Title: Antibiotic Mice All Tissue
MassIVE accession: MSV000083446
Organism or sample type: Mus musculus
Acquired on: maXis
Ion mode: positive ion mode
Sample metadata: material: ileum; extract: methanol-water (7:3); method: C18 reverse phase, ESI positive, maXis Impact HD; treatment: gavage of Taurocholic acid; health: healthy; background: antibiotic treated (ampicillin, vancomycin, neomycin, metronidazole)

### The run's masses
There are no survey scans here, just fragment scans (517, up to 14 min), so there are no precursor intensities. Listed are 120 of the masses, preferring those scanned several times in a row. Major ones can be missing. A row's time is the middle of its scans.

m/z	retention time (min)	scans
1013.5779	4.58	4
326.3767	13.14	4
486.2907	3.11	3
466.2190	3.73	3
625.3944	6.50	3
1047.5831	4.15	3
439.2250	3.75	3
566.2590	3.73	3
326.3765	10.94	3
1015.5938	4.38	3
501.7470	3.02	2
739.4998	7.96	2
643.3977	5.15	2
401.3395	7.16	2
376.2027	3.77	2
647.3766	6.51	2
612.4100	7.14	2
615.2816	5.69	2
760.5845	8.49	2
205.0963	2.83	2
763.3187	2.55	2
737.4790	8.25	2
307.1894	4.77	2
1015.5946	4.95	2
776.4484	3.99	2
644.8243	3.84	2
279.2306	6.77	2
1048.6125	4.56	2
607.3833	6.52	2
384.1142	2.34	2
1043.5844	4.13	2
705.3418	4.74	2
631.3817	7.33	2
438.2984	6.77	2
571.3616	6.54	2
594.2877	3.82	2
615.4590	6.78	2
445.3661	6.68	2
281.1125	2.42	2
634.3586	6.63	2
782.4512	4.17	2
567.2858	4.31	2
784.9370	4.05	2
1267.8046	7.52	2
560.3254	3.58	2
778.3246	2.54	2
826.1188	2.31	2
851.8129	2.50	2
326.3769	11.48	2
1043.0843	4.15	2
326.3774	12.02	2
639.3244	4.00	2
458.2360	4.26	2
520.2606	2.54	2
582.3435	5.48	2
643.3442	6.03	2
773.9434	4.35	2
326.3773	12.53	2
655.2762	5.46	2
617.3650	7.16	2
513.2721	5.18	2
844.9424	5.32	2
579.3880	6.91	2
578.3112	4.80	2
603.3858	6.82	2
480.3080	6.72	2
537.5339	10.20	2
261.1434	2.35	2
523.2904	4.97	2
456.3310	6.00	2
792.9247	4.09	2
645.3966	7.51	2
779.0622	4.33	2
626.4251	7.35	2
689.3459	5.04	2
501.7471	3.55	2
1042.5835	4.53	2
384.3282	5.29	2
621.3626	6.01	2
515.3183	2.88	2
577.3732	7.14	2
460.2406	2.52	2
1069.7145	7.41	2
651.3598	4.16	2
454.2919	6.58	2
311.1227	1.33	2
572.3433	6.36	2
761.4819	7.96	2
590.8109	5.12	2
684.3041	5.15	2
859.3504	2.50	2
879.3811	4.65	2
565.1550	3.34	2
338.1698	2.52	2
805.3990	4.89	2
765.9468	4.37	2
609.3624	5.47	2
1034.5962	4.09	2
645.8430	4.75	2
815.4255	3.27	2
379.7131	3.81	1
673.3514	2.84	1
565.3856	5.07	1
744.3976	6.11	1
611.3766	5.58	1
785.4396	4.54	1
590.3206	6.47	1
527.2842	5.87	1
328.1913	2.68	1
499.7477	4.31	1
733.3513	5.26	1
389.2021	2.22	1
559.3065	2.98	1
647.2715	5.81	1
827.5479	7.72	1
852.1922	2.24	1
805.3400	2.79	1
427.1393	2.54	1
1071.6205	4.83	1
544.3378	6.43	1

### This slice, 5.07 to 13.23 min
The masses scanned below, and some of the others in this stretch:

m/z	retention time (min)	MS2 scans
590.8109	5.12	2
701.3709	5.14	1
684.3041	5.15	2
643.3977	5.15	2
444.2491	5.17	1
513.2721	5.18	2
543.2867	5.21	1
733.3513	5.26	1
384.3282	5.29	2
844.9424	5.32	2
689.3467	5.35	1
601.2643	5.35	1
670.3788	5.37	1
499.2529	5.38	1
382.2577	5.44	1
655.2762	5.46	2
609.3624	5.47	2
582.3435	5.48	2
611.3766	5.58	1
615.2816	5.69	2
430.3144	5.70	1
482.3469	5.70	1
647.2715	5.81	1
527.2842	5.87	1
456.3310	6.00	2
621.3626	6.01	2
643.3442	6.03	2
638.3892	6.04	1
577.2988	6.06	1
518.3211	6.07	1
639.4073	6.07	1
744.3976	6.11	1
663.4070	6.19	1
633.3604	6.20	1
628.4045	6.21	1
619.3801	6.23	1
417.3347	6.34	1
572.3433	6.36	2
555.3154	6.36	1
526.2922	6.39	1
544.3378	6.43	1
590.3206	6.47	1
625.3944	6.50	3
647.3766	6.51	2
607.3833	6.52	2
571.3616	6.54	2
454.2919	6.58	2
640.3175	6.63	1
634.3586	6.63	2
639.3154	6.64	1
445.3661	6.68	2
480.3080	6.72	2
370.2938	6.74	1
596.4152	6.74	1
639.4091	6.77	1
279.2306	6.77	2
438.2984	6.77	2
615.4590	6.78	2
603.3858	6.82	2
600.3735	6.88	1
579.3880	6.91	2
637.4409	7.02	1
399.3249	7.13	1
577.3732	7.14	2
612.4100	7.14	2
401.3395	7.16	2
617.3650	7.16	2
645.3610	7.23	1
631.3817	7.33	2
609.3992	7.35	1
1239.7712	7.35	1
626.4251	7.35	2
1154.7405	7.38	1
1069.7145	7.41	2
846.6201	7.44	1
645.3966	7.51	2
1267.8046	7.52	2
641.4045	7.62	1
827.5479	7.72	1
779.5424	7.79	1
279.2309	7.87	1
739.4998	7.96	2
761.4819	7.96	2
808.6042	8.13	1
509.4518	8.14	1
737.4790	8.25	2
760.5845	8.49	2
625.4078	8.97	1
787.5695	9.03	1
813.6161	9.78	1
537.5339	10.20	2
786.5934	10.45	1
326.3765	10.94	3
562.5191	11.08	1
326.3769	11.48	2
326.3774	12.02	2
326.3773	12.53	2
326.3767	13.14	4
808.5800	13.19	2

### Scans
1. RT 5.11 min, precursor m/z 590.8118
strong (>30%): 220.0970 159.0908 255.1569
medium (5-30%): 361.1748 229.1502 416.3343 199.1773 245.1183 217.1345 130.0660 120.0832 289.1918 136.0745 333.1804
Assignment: Small ions: 159.0908 C10H11N2+, 130.0660 C9H8N+. Formula: undetermined. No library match.

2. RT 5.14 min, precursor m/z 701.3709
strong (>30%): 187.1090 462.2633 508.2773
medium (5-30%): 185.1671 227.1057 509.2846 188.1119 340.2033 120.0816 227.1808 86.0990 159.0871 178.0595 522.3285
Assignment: Small ions: 120.0816 C8H10N+. Formula candidates: C41H48F3N4O3+ 0.45. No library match.

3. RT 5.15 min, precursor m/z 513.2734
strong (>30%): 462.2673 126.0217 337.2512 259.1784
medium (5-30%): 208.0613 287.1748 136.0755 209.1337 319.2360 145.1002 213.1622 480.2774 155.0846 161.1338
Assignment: Small ions: 155.0846 C12H11+. Formula: undetermined. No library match.

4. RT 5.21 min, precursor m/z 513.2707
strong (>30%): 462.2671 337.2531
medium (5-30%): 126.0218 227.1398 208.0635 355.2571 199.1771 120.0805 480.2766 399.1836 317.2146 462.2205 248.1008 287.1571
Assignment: Small ions: 120.0805 C8H10N+. Formula: undetermined. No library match.

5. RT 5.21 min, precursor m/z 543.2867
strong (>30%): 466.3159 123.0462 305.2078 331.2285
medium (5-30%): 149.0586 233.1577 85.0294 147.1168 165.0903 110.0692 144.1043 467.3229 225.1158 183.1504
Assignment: Small ions: 147.1168 C11H15+, 85.0294 C4H5O2+. Formula: undetermined. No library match.

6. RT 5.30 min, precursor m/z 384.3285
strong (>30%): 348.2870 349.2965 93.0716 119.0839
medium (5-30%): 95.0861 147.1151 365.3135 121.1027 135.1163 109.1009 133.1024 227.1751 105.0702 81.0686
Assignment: Small ions: 135.1163 C10H15+, 109.1009 C8H13+, 105.0702 C8H9+, 95.0861 C7H11+. Formula: undetermined. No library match.

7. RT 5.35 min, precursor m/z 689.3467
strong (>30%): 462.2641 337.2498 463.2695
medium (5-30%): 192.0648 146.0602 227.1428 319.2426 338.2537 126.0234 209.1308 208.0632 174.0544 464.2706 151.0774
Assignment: Best ion formula, uncertain: C36H53N2O9S+. (p = 0.53).
Annotated peaks:
  126.0234 = C5H6N2S+•
  146.0602 = C9H8NO+
  151.0774 = C6H15O2S+
  174.0544 = C10H8NO2+
  192.0648 = C10H10NO3+
  208.0632 = C7H14NO4S+
  227.1428 = C16H19O+
Structure candidates for C36H52N2O9S [M+H]+, most likely first:
  CC(CCC(=O)NCCS(=O)(=O)O)C1CCC2C3C(O)CC4CC(OC(=O)CC5C(=O)Nc6ccccc65)CCC4(C)C3CC(O)C12C (in silico) (16%)
  other (84%)

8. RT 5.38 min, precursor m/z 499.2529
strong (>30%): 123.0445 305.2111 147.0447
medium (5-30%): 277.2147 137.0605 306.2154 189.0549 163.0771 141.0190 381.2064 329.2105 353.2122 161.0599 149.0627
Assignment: Ion C25H39O10+, likely [M+H]+ of C25H38O10; structure open. (p = 0.91).
Annotated peaks:
  123.0445 = C7H7O2+
  137.0605 = C8H9O2+
  141.0190 = C6H5O4+
  147.0447 = C9H7O2+
  161.0599 = C10H9O2+
  189.0549 = C11H9O3+
  277.2147 = C18H29O2+
  305.2111 = C19H29O3+
  329.2105 = C21H29O3+
  353.2122 = C23H29O3+
  381.2064 = C24H29O4+

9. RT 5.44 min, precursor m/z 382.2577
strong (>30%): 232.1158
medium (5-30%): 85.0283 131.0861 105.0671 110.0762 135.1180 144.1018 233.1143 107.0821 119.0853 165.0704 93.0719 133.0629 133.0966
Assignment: Ion formula C21H36NO5+; adduct and structure open. (p = 0.91).
Annotated peaks:
  85.0283 = C4H5O2+
  119.0853 = C9H11+
  131.0861 = C10H11+
  144.1018 = C7H14NO2+
  165.0704 = C13H9+
  232.1158 = C10H18NO5+

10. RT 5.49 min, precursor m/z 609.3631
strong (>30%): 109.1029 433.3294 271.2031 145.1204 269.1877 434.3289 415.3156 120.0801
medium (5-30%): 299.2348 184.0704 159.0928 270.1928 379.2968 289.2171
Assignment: Mass differences fit C6H8O6 to 433.3294. Small ions: 120.0801 C8H10N+. Formula: undetermined. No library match.

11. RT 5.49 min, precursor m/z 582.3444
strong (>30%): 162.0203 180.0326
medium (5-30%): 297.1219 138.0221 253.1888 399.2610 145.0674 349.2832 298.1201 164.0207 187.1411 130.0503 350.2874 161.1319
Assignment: Small ions: 161.1319 C12H17+, 130.0503 C5H8NO3+. Formula: undetermined. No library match.

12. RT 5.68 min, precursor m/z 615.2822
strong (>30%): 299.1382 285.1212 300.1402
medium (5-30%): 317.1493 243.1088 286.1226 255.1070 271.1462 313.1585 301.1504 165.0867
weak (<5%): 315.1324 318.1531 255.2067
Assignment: Best ion formula, uncertain: C34H39N4O7+. (p = 0.62).
Annotated peaks:
  165.0867 = C5H13N2O4+
  243.1088 = C9H15N4O4+
  255.1070 = C10H15N4O4+
  255.2067 = C14H27N2O2+
  271.1462 = C21H19+
  285.1212 = C16H17N2O3+
  299.1382 = C17H19N2O3+
  301.1504 = C12H21N4O5+
  313.1585 = C23H21O+
  315.1324 = C17H19N2O4+
  317.1493 = C17H21N2O4+

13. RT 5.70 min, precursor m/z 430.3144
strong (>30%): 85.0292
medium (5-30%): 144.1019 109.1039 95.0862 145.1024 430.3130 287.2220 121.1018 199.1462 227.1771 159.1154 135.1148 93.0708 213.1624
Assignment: acylcarnitine; CAR 16:1;O2; C23H43NO6; [M+H]+. Only the carbons, unsaturation and extra oxygens of the chain are known.
Annotated peaks:
  85.0292 = C4H5O2+
  93.0708 = C7H9+
  95.0862 = C7H11+
  121.1018 = C9H13+
  144.1019 = C7H14NO2+
  159.1154 = C12H15+
  199.1462 = C15H19+
  213.1624 = C16H21+
  287.2220 = C16H31O4+
  430.3130 = precursor

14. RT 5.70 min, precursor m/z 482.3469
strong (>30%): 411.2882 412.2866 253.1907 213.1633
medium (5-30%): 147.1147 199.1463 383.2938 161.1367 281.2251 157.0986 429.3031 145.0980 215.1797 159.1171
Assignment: Ion formula C27H48NO6+; adduct and structure open. (p = 1.00). Likely class: Steroids and steroid derivatives.
Annotated peaks:
  159.1171 = C12H15+
  199.1463 = C15H19+
  213.1633 = C16H21+
  215.1797 = C16H23+
  383.2938 = C26H39O2+
  411.2882 = C27H39O3+
  412.2866 = C26H38NO3+

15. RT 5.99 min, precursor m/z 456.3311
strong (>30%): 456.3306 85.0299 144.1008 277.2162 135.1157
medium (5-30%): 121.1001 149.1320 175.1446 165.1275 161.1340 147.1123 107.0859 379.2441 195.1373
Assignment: Best ion formula, uncertain: C25H46NO6+. (p = 0.80).
Annotated peaks:
  107.0859 = C8H11+
  121.1001 = C9H13+
  135.1157 = C10H15+
  144.1008 = C7H14NO2+
  149.1320 = C11H17+
  165.1275 = C11H17O+
  195.1373 = C12H19O2+
  277.2162 = C18H29O2+
  456.3306 = precursor

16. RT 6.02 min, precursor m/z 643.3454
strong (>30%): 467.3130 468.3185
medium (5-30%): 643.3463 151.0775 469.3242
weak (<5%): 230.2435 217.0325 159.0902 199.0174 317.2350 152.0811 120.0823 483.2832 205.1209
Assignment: Ion C34H52NaO10+, likely [M+Na]+ of C34H52O10; structure open. (p = 0.81).
Annotated peaks:
  467.3130 = C28H44NaO4+
  643.3463 = precursor

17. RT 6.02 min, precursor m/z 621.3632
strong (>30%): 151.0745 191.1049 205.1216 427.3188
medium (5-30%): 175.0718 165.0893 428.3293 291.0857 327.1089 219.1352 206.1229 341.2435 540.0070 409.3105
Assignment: Comes out with scan 16, and the two masses fit one molecule, C34H52O10, as [M+Na]+ there and [M+H]+ here. So this ion is probably C34H53O10+.
Annotated peaks:
  151.0745 = C9H11O2+
  191.1049 = C12H15O2+
  205.1216 = C13H17O2+
  291.0857 = C15H15O6+
  327.1089 = C15H19O8+
  409.3105 = C28H41O2+
  427.3188 = C28H43O3+
  428.3293 = C28H44O3+•

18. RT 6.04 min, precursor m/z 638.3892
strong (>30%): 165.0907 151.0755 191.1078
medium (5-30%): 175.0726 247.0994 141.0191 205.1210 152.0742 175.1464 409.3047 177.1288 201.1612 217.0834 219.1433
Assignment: Elutes with scan 16, and together they fit one molecule, C34H52O10, as [M+Na]+ there and [M+NH4]+ here. That would make the ion C34H56NO10+.
Annotated peaks:
  141.0191 = C6H5O4+
  151.0755 = C9H11O2+
  165.0907 = C10H13O2+
  205.1210 = C13H17O2+
  247.0994 = C17H13NO+•

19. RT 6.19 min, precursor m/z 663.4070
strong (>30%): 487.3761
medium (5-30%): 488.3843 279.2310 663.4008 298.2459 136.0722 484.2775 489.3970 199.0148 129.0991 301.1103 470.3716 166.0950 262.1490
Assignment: Best ion formula, uncertain: C35H60NaO10+. (p = 0.77).
Annotated peaks:
  279.2310 = C18H31O2+
  301.1103 = C10H21O10+

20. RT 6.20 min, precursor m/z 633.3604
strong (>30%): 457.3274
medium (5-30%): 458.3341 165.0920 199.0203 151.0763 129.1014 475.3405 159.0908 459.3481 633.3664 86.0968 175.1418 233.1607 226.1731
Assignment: Ion formula C33H54NaO10+; adduct and structure open. (p = 0.92).
Annotated peaks:
  199.0203 = C6H8NaO6+
  457.3274 = C27H46NaO4+
  458.3341 = C27H47NaO4+•
  459.3481 = C29H47O4+
  633.3664 = precursor

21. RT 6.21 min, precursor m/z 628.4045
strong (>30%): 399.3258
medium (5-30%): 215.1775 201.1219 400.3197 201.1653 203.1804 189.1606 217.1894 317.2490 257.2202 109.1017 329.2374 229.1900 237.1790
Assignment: Ion C33H58NO10+, likely [M+NH4]+ of C33H54O10; structure open. (p = 0.70).
Annotated peaks:
  109.1017 = C8H13+
  203.1804 = C15H23+
  215.1775 = C16H23+
  317.2490 = C21H33O2+
  399.3258 = C27H43O2+
  400.3197 = C26H42NO2+

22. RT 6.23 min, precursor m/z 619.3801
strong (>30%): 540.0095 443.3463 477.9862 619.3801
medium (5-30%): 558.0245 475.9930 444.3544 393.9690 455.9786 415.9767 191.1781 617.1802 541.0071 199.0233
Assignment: Ion formula C33H56NaO9+; adduct and structure open. This ion alone may not settle the call. Much of the strong signal is not assigned to this ion.

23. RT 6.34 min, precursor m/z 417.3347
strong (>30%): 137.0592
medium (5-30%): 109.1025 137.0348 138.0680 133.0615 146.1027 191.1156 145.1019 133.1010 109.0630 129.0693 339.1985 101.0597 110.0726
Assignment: Ion formula C27H45O3+; adduct and structure open. (p = 0.90).
Annotated peaks:
  101.0597 = C5H9O2+
  129.0693 = C10H9+
  133.1010 = C10H13+
  137.0592 = C8H9O2+
  145.1019 = C11H13+

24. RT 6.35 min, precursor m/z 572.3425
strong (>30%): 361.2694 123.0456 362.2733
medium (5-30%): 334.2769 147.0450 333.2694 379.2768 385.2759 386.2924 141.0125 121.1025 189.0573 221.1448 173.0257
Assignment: Best ion formula, uncertain: C29H50NO10+. This ion alone may not settle the call.

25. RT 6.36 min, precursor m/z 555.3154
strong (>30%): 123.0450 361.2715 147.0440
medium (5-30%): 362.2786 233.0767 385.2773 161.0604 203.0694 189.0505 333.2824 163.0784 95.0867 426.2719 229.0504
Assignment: Ion C29H47O10+, likely [M+H]+ of C29H46O10; structure open. (p = 0.92).
Annotated peaks:
  123.0450 = C7H7O2+
  147.0440 = C9H7O2+
  161.0604 = C10H9O2+
  203.0694 = C12H11O3+
  229.0504 = C13H9O4+
  361.2715 = C23H37O3+
  362.2786 = C23H38O3+•

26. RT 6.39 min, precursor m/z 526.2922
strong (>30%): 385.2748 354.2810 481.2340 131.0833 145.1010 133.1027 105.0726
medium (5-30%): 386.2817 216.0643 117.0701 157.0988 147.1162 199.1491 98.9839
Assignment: Ion formula C27H45NO7P+; adduct and structure open. (p = 1.00).
Annotated peaks:
  98.9839 = H4O4P+
  117.0701 = C9H9+
  145.1010 = C11H13+
  147.1162 = C11H15+
  199.1491 = C15H19+
  354.2810 = C24H36NO+
  385.2748 = C25H37O3+
  386.2817 = C21H41NO3P+
  481.2340 = C25H38O7P+

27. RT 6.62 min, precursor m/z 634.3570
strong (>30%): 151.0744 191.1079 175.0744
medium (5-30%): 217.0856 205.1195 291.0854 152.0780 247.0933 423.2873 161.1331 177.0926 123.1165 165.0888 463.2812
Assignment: Ion C34H52NO10+, likely [M+NH4]+ of C34H48O10; structure open. (p = 0.94).
Annotated peaks:
  123.1165 = C9H15+
  151.0744 = C9H11O2+
  161.1331 = C12H17+
  175.0744 = C11H11O2+
  217.0856 = C13H13O3+
  291.0854 = C15H15O6+
  423.2873 = C28H39O3+

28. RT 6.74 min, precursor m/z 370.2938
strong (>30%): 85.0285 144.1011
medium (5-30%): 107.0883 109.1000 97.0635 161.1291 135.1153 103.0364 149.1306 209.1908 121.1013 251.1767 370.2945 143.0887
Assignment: Ion formula C21H40NO4+; adduct and structure open. This scan alone may not settle the call. (p = 0.91).
Annotated peaks:
  85.0285 = C4H5O2+
  97.0635 = C6H9O+
  109.1000 = C8H13+
  121.1013 = C9H13+
  144.1011 = C7H14NO2+
  209.1908 = C14H25O+
  370.2945 = precursor

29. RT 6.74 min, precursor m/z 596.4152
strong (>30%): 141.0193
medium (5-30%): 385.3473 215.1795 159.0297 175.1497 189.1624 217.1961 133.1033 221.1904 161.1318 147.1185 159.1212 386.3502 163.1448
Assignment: Best ion formula, uncertain: C33H58NO8+.

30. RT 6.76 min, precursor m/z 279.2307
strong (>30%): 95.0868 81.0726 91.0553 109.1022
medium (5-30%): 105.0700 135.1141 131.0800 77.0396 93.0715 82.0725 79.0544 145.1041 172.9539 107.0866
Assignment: Ion formula C18H31O2+; adduct and structure open. This scan alone may not settle the call.

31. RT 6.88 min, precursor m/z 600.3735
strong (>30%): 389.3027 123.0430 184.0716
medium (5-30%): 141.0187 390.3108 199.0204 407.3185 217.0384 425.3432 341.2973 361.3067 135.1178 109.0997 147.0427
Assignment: Small ions: 141.0187 C6H5O4+. Formula: undetermined. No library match.

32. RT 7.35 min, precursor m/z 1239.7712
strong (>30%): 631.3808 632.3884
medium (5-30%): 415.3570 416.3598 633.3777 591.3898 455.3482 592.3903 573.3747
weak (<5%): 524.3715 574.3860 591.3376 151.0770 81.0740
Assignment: Ion formula C68H112NaO18+; adduct and structure open. This ion alone may not settle the call. Much of the strong signal is not assigned to this ion.

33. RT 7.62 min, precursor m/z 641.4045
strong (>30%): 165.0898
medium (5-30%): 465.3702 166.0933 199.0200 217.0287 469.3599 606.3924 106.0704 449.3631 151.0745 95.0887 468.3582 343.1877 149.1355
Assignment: Best ion formula, uncertain: C38H57O8+. (p = 0.59).
Annotated peaks:
  151.0745 = C9H11O2+
  165.0898 = C10H13O2+
  343.1877 = C21H27O4+
  449.3631 = C28H49O4+
  465.3702 = C32H49O2+
Structure candidates for C38H56O8 [M+H]+, most likely first:
  CC(C)C(C)C1OC1C(C)(O)C1CCC2(O)C3=CC(=O)C4CC(O)C(O)CC4(C)C3CCC12CCc1cc(O)cc(CCCO)c1 (23%)
  other (77%)

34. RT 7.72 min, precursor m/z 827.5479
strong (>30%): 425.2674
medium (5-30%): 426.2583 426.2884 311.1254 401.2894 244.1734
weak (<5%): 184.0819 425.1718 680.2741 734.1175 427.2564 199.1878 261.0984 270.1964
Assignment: Best ion formula, uncertain: C50H76NaO8+. This scan alone may not settle the call. (p = 0.73)

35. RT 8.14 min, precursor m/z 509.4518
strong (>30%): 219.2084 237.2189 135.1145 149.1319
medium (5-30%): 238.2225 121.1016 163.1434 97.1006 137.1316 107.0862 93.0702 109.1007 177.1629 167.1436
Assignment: Ion formula C32H61O4+; adduct and structure open. Much of the strong signal is not assigned to this ion.

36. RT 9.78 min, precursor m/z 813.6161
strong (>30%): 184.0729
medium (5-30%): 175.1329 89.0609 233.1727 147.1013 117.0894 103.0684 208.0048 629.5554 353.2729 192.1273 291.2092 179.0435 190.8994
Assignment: Best ion formula, uncertain: C45H86N2O8P+. This scan alone may not settle the call. (p = 0.63).
Annotated peaks:
  147.1013 = C7H15O3+
  175.1329 = C9H19O3+
  179.0435 = C8H7N2O3+
  184.0729 = C5H15NO4P+
  233.1727 = C12H25O4+

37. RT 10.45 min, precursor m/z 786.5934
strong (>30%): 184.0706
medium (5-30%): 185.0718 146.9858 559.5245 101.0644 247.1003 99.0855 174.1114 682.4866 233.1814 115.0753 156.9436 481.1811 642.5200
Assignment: Best ion formula, uncertain: C44H85NO8P+.

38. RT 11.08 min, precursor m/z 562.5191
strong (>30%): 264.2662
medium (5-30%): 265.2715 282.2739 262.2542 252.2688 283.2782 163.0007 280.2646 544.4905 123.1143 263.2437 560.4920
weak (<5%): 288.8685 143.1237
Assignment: Likely the lipid Cer 36:3;O2 (C36H67NO3, [M+H]+). This scan alone may not settle the call. (p = 0.89).
Annotated peaks:
  252.2688 = C17H34N+
  262.2542 = C18H32N+
  264.2662 = C18H34N+
  280.2646 = C18H34NO+

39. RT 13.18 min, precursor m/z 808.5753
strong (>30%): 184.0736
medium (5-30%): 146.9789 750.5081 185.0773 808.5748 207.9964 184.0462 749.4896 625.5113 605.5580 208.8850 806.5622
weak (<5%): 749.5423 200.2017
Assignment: Tentatively the lipid PC 38:6 (C46H80NO8P, [M+H]+). The selected precursor is its M+2 isotope peak. (p = 0.67)

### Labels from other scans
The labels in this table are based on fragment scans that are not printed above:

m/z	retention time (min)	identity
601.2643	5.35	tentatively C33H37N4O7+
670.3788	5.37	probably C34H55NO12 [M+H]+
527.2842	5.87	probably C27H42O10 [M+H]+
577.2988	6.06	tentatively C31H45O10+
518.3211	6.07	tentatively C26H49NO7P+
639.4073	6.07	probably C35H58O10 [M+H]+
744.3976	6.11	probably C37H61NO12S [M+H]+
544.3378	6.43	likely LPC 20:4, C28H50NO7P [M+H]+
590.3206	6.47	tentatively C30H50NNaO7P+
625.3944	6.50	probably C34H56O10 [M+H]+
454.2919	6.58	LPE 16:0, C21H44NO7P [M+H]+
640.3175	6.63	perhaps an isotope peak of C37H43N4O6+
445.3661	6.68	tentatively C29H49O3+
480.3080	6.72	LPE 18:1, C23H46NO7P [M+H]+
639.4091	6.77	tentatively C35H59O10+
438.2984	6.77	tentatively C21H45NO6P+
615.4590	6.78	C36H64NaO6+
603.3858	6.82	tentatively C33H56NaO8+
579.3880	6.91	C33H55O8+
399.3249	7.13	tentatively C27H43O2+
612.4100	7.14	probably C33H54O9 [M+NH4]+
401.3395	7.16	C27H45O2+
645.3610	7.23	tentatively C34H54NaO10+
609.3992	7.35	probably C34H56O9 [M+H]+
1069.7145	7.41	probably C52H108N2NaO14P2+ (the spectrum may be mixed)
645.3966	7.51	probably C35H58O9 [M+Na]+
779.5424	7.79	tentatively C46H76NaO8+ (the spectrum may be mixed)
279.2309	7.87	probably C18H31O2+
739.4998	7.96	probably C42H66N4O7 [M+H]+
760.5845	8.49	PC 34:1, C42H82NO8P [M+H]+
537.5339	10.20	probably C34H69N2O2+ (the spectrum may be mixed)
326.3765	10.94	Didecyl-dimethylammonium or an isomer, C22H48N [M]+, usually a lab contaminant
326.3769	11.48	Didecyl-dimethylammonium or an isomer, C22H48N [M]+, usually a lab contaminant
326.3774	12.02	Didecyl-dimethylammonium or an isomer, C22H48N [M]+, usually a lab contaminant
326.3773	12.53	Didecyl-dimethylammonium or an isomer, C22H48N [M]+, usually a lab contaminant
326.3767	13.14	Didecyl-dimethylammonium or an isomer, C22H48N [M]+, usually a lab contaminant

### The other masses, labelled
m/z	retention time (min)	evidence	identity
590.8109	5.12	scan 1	unlabelled
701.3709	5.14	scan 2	unlabelled
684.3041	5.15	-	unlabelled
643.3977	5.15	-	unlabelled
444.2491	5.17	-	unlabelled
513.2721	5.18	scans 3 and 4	unlabelled
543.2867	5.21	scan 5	unlabelled
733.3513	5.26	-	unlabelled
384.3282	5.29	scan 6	unlabelled
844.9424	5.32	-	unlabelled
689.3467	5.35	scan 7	tentatively C36H53N2O9S+
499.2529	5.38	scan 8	probably C25H38O10 [M+H]+
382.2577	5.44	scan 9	C21H36NO5+
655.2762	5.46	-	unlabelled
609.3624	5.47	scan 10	unlabelled
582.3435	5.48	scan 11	unlabelled
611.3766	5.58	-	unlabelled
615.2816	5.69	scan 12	tentatively C34H39N4O7+
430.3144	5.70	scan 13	CAR 16:1;O2, C23H43NO6 [M+H]+
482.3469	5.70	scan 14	C27H48NO6+
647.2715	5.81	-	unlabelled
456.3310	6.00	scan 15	tentatively C25H46NO6+
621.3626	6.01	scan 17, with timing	probably [M+H]+ of the molecule that gives 643.3442 (C34H52O10)
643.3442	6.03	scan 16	probably C34H52O10 [M+Na]+
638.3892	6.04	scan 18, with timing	probably [M+NH4]+ of the molecule that gives 643.3442 (C34H52O10)
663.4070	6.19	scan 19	tentatively C35H60NaO10+
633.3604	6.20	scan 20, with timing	probably [M+Na]+ of the molecule that gives 628.4045 (C33H54O10)
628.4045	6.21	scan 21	probably C33H54O10 [M+NH4]+
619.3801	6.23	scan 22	probably C33H56NaO9+ (the spectrum may be mixed)
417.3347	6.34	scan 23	C27H45O3+
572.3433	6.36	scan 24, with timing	probably [M+NH4]+ of the molecule that gives 555.3154 (C29H46O10)
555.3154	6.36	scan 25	probably C29H46O10 [M+H]+
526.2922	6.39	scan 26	C27H45NO7P+
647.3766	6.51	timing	probably [M+Na]+ of the molecule that gives 625.3944 (C34H56O10)
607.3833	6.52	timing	probably [M+H-H2O]+ of the molecule that gives 625.3944 (C34H56O10)
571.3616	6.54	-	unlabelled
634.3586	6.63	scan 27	probably C34H48O10 [M+NH4]+
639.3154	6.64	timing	probably [M+Na]+ of the molecule that gives 634.3586 (C34H48O10)
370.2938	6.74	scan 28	probably C21H40NO4+
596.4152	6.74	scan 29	tentatively C33H58NO8+
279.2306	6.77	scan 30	probably C18H31O2+
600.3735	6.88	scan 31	unlabelled
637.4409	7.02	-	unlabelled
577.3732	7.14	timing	probably [M+H-H2O]+ of the molecule that gives 612.4100 (C33H54O9)
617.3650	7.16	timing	probably [M+Na]+ of the molecule that gives 612.4100 (C33H54O9)
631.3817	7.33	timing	probably [M+Na]+ of the molecule that gives 609.3992 (C34H56O9)
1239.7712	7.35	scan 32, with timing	probably [2M+Na]+ of the molecule that gives 609.3992 (C34H56O9)
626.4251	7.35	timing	probably [M+NH4]+ of the molecule that gives 609.3992 (C34H56O9)
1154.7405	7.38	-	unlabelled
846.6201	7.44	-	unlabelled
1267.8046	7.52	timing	probably [2M+Na]+ of the molecule that gives 645.3966 (C35H58O9)
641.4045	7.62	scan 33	tentatively C38H57O8+
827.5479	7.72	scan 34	tentatively C50H76NaO8+
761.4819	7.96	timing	probably [M+Na]+ of the molecule that gives 739.4998 (C42H66N4O7)
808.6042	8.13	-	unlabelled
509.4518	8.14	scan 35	probably C32H61O4+ (the spectrum may be mixed)
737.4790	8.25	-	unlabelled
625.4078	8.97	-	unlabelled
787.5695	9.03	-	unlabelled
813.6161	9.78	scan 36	tentatively C45H86N2O8P+
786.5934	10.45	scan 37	tentatively C44H85NO8P+
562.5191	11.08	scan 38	likely Cer 36:3;O2, C36H67NO3 [M+H]+
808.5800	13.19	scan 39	perhaps an isotope peak of C46H81NO8P+

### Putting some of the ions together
- At 6.03 min, 3 masses probably come from one molecule, C34H52O10: 643.3442 [M+Na]+, 621.3626 [M+H]+ and 638.3892 [M+NH4]+.
- At 6.21 min, 2 masses probably come from one molecule, C33H54O10: 628.4045 [M+NH4]+ and 633.3604 [M+Na]+.
- At 6.36 min, 2 masses probably come from one molecule, C29H46O10: 555.3154 [M+H]+ and 572.3433 [M+NH4]+.
- At 6.50 min, 3 masses probably come from one molecule, C34H56O10: 625.3944 [M+H]+, 647.3766 [M+Na]+ and 607.3833 [M+H-H2O]+.
- At 6.63 min, 2 masses probably come from one molecule, C34H48O10: 634.3586 [M+NH4]+ and 639.3154 [M+Na]+.
- At 7.14 min, 3 masses probably come from one molecule, C33H54O9: 612.4100 [M+NH4]+, 617.3650 [M+Na]+ and 577.3732 [M+H-H2O]+.
- At 7.35 min, 4 masses probably come from one molecule, C34H56O9: 609.3992 [M+H]+, 631.3817 [M+Na]+, 626.4251 [M+NH4]+ and 1239.7712 [2M+Na]+.
- At 7.51 min, 2 masses probably come from one molecule, C35H58O9: 645.3966 [M+Na]+ and 1267.8046 [2M+Na]+.
- At 7.96 min, 2 masses probably come from one molecule, C42H66N4O7: 739.4998 [M+H]+ and 761.4819 [M+Na]+.